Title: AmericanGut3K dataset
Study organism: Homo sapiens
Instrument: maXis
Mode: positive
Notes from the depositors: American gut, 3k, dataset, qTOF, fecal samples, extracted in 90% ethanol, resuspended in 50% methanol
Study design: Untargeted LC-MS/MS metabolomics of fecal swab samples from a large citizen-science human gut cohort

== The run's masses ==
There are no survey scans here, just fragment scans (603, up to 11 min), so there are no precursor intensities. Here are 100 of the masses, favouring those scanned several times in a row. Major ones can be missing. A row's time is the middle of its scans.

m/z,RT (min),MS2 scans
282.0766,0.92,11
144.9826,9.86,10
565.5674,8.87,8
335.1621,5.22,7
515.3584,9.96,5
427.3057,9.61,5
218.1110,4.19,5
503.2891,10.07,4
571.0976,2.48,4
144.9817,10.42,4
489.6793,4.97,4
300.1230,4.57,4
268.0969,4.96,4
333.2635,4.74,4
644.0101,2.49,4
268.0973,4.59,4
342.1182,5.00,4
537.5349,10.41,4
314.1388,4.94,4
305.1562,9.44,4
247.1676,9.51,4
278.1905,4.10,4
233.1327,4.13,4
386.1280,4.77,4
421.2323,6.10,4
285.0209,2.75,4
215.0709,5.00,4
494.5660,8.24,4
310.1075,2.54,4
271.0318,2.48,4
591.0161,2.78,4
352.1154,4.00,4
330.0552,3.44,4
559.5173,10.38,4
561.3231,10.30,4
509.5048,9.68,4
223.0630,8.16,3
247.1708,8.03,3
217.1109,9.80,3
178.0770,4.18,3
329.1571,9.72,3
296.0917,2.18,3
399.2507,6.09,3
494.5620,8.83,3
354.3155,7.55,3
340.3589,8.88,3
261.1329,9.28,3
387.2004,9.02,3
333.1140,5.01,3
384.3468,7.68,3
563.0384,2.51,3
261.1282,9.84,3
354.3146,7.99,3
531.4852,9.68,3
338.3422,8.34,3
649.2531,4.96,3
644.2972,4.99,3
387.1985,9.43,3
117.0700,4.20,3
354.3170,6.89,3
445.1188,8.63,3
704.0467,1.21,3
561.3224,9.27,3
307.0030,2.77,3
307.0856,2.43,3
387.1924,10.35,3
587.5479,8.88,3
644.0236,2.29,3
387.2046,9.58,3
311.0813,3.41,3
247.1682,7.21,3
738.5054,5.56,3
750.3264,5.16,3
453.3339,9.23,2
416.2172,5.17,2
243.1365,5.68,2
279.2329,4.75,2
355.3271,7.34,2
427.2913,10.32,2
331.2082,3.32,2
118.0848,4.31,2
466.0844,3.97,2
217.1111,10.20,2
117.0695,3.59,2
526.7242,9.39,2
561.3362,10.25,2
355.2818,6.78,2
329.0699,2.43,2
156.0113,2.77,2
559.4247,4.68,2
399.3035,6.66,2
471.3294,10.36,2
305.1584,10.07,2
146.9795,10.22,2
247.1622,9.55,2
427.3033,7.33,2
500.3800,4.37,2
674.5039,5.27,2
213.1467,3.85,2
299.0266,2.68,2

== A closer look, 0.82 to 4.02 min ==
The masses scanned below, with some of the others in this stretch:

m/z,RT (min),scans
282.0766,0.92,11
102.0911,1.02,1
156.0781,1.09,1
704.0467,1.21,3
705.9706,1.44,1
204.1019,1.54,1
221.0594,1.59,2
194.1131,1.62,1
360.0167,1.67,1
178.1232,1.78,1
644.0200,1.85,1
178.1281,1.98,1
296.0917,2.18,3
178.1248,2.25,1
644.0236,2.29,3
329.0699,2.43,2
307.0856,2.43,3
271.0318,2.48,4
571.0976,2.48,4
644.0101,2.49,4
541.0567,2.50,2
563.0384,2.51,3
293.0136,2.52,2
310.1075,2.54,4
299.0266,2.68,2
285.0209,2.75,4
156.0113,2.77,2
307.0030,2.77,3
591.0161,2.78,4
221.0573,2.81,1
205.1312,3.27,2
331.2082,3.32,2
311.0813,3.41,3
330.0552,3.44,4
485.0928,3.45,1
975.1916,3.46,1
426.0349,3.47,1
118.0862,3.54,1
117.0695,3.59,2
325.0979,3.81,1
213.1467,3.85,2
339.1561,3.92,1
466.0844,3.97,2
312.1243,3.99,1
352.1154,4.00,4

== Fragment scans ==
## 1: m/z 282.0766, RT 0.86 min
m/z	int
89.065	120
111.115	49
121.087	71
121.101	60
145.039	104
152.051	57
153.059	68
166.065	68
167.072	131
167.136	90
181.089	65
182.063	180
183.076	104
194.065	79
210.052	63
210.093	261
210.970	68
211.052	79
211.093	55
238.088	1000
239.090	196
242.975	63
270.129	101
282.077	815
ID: The ion is C16H12NO4+. A better scan would help confirm this.

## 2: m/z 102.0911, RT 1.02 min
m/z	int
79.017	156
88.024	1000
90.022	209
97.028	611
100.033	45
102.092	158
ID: Tentative composition C5H12NO+. A better scan would help confirm this. Much of the strong signal is not assigned to this ion.

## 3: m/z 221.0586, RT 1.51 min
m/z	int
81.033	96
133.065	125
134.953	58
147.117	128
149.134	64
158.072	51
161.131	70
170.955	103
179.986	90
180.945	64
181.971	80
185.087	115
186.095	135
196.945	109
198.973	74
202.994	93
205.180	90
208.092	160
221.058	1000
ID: The ion is C10H10ClN4+. A better scan would help confirm this.

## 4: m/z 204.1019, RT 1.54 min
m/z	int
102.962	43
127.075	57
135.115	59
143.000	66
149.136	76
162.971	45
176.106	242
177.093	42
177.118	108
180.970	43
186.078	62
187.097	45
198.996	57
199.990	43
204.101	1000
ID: Tentative composition C12H14NO2+.

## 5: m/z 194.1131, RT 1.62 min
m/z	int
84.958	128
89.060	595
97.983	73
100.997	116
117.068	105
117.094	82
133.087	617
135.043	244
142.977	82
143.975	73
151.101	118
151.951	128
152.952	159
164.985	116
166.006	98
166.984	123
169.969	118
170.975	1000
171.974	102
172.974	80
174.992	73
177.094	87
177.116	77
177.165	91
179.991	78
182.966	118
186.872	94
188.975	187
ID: Fragments with one fitting formula: 89.060 C4H9O2+. Commonly read as 89.060 (polyethylene glycol unit), though other structures fit. No confident formula. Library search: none.

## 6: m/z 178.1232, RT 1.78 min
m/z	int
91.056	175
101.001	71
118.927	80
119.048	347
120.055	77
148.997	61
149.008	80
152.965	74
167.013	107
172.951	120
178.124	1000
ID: Tentative composition C11H16NO+.

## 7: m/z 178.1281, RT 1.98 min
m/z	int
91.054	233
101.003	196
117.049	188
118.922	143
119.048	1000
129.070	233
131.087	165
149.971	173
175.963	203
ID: No confident formula. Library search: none.

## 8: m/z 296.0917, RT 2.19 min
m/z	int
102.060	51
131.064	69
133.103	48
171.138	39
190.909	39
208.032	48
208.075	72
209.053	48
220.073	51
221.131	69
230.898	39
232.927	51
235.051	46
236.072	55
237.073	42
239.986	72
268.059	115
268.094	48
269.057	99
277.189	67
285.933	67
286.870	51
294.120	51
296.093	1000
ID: Tentative composition C17H14NO4+.

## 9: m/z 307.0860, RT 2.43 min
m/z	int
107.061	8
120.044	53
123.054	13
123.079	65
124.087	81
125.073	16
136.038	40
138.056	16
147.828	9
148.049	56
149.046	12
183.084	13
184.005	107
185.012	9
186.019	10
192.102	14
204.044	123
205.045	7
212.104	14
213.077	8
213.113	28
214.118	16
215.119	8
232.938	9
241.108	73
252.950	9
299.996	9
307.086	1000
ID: Likely Cc1cc(C)nc(NS(=O)(=O)c2ccc(NC=O)cc2)n1 (C13H14N4O3S, [M+H]+). Estimated probability 0.70. Class: Benzene and substituted derivatives.
Annotated peaks: 107.061 C6H7N2+ from *c1nc(C)cc(C)n1; 120.044 C7H6NO+ from *c1ccc(NC=O)cc1; 123.054 C6H7N2O+; 124.087 C6H10N3+ from *Nc1nc(C)cc(C)n1; 136.038 C7H6NO2+; 148.049 C7H6N3O+; 149.046 C6H5N4O+; 183.084 C10H15OS+; 185.012 C5H5N4O2S+; 192.102 C11H14NO2+; 204.044 C6H10N3O3S+; 213.077 C11H9N4O+ (C2H6O2S lost); 213.113 C12H13N4+ (CH2O3S lost); 241.108 C13H13N4O+ (H2O2S lost); 307.086 precursor
Chance of each structure for C13H14N4O3S [M+H]+: Cc1cc(C)nc(NS(=O)(=O)c2ccc(NC=O)cc2)n1 (70%); none of these (30%)

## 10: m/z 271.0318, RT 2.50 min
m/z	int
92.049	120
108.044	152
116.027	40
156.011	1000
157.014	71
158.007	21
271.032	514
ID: sulfamethizole, C9H10N4O2S2, [M+H]+, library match (level 2). SMILES Cc1nnc(NS(=O)(=O)c2ccc(N)cc2)s1.
Annotated peaks: 92.049 C6H6N+ from *c1ccc(N)cc1; 108.044 C6H6NO+; 116.027 C3H6N3S+; 156.011 C6H6NO2S+ from *S(=O)(=O)c1ccc(N)cc1; 271.032 precursor

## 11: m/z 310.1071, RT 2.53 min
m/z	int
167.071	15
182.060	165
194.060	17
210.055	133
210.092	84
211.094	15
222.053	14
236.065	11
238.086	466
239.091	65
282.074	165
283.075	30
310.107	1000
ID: Tentative composition C18H16NO4+. Estimated probability 0.58.
Annotated peaks: 182.060 C12H8NO+; 210.055 C13H8NO2+; 210.092 C14H12NO+; 238.086 C15H12NO2+ (C3H4O2 lost); 282.074 C16H12NO4+ (C2H4 lost); 310.107 precursor

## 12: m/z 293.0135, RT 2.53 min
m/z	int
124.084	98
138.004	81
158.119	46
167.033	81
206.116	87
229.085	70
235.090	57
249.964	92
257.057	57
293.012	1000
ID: Comes out with scan 10, and the two masses fit one molecule, C9H10N4O2S2, as [M+H]+ there and [M+Na]+ here. The ion is then C9H10N4NaO2S2+.

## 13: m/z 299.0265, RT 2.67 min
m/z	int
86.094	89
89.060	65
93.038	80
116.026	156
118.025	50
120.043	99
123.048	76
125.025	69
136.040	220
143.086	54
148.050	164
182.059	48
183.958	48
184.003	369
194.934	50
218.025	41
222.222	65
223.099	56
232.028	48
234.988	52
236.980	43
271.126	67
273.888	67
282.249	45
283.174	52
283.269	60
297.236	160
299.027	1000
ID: Tentative composition C10H11N4O3S2+. A better scan would help confirm this.

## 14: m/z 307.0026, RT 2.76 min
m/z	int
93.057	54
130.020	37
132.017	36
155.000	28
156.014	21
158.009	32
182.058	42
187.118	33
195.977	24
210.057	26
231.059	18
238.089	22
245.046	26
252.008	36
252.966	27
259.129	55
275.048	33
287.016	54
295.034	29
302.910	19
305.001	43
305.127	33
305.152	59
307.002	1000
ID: The ion is C10H9ClN4NaO2S+. This ion alone may not settle the call.

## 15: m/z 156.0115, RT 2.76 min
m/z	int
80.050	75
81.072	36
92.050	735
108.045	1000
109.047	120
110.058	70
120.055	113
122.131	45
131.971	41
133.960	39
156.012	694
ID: Likely Sulfanilic acid, Nc1ccc(S(=O)(=O)O)cc1 (C6H7NO3S, [M+H-H2O]+). Estimated probability 0.86.
Annotated peaks: 80.050 C5H6N+ (CO2S lost); 92.050 C6H6N+ from *c1ccc(N)cc1; 108.045 C6H6NO+ (OS lost); 156.012 precursor
Chance of each structure for C6H7NO3S [M+H-H2O]+: Sulfanilic acid, Nc1ccc(S(=O)(=O)O)cc1 (86%); none of these (14%)

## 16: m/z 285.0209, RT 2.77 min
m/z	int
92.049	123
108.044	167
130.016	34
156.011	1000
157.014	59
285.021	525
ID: Sulfachloropyridazine, Nc1ccc(S(=O)(=O)Nc2ccc(Cl)nn2)cc1; C10H9ClN4O2S, [M+H]+. No standard was run. Estimated probability 0.91. Class: Benzene and substituted derivatives.
Annotated peaks: 92.049 C6H6N+ from *c1ccc(N)cc1; 108.044 C6H6NO+; 156.011 C6H6NO2S+ from *S(=O)(=O)c1ccc(N)cc1; 285.021 precursor
Chance of each structure for C10H9ClN4O2S [M+H]+: Sulfachloropyridazine, Nc1ccc(S(=O)(=O)Nc2ccc(Cl)nn2)cc1 (91%); Sulfaclozine, Nc1ccc(S(=O)(=O)Nc2cncc(Cl)n2)cc1 (4%); none of these (5%)

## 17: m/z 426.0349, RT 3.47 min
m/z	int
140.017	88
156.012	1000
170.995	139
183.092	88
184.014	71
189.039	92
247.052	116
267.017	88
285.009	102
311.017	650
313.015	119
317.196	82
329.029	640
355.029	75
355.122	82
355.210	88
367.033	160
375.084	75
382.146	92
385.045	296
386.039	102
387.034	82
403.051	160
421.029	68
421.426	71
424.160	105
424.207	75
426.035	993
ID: Likely formula C15H15N5O4S3 ([M+H]+, ion C15H16N5O4S3+). A better scan would help confirm this. Estimated probability 0.74.
Annotated peaks: 140.017 C6H6NOS+; 156.012 C6H6NO2S+; 183.092 C12H11N2+; 247.052 C12H11N2O2S+; 285.009 C9H9N4O3S2+; 329.029 C15H11N3O2S2+•; 367.033 C14H15N4O2S3+ (CHNO2 lost); 426.035 precursor
Chance of each structure for C15H15N5O4S3 [M+H]+: Cc1nnc(NS(=O)(=O)c2ccc(NS(=O)(=O)c3ccc(N)cc3)cc2)s1 (in silico) (16%); none of these (84%)

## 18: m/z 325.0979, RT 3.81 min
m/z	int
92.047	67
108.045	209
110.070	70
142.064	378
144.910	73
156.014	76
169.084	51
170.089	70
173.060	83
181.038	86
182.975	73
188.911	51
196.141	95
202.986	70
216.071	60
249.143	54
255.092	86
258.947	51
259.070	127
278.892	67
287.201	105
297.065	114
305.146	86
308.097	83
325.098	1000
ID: Likely formula C13H16N4O4S ([M+H]+, ion C13H17N4O4S+). A better scan would help confirm this. Estimated probability 0.72.
Annotated peaks: 108.045 C6H6NO+; 110.070 C5H8N3+; 142.064 C10H8N+; 169.084 C7H11N3O2+•; 173.060 C11H9O2+; 202.986 C4H3N4O4S+; 216.071 C12H12N2S+•; 259.070 C13H11N2O4+; 297.065 C11H13N4O4S+ (C2H4 lost); 325.098 precursor

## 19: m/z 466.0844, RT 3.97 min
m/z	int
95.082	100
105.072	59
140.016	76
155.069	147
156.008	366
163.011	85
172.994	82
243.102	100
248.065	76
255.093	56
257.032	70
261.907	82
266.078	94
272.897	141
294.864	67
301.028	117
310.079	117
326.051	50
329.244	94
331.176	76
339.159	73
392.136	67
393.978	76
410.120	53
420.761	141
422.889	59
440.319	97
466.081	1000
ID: Tentative composition C18H20N5O6S2+. A better scan would help confirm this.

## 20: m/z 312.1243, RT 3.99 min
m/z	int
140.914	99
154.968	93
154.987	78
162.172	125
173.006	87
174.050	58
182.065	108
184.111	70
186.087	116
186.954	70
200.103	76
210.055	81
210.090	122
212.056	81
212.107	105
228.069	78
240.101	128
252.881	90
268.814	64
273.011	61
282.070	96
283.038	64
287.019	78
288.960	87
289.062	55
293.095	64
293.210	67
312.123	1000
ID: Tentative composition C18H18NO4+. A better scan would help confirm this.

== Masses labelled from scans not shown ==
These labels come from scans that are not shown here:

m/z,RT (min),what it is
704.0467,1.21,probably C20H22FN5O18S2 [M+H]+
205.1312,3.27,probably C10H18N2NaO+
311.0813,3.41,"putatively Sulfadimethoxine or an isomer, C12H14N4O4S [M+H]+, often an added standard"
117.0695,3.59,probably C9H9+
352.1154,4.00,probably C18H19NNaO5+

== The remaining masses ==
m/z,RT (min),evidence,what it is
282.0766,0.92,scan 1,probably C16H12NO4+
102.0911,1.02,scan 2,tentatively C5H12NO+ (the spectrum may be mixed)
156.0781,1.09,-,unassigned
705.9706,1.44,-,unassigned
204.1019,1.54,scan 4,tentatively C12H14NO2+
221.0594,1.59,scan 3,probably C10H10ClN4+
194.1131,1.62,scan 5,unassigned
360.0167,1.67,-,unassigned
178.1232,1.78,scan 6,tentatively C11H16NO+
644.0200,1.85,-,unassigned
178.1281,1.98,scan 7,unassigned
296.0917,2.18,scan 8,tentatively C17H14NO4+
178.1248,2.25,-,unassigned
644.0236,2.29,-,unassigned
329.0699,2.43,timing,probably [M+Na]+ of the molecule that gives 307.0856 (likely Cc1cc(C)nc(NS(=O)(=O)c2ccc(NC=O)cc2)n1)
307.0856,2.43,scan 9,"likely Cc1cc(C)nc(NS(=O)(=O)c2ccc(NC=O)cc2)n1, C13H14N4O3S [M+H]+"
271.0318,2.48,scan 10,"putatively sulfamethizole, C9H10N4O2S2 [M+H]+, often an added standard"
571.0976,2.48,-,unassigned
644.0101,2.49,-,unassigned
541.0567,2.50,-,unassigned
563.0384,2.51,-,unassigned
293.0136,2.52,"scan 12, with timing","probably [M+Na]+ of the molecule that gives 271.0318 (putatively sulfamethizole), often an added standard"
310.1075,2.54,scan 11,tentatively C18H16NO4+
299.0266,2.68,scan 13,tentatively C10H11N4O3S2+
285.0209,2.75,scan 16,"Sulfachloropyridazine, C10H9ClN4O2S [M+H]+, often an added standard"
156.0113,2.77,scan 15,"likely Sulfanilic acid, C6H7NO3S [M+H-H2O]+, usually a lab contaminant"
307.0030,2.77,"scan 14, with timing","probably [M+Na]+ of the molecule that gives 285.0209 (Sulfachloropyridazine), often an added standard"
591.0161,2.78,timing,"probably [2M+Na]+ of the molecule that gives 285.0209 (Sulfachloropyridazine), often an added standard"
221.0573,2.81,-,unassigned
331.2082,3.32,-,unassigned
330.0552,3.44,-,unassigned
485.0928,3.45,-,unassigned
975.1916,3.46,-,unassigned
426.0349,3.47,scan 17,probably C15H15N5O4S3 [M+H]+
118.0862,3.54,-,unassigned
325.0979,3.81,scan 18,probably C13H16N4O4S [M+H]+
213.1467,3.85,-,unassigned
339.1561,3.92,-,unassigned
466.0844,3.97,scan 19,tentatively C18H20N5O6S2+
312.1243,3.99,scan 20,tentatively C18H18NO4+

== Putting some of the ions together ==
- At 2.43 min, 2 masses probably come from one molecule, likely Cc1cc(C)nc(NS(=O)(=O)c2ccc(NC=O)cc2)n1 (C13H14N4O3S): 307.0856 [M+H]+ and 329.0699 [M+Na]+.
- At 2.48 min, 2 masses probably come from one molecule, putatively sulfamethizole (C9H10N4O2S2), often an added standard: 271.0318 [M+H]+ and 293.0136 [M+Na]+.
- At 2.75 min, 3 masses probably come from one molecule, Sulfachloropyridazine (C10H9ClN4O2S), often an added standard: 285.0209 [M+H]+, 307.0030 [M+Na]+ and 591.0161 [2M+Na]+.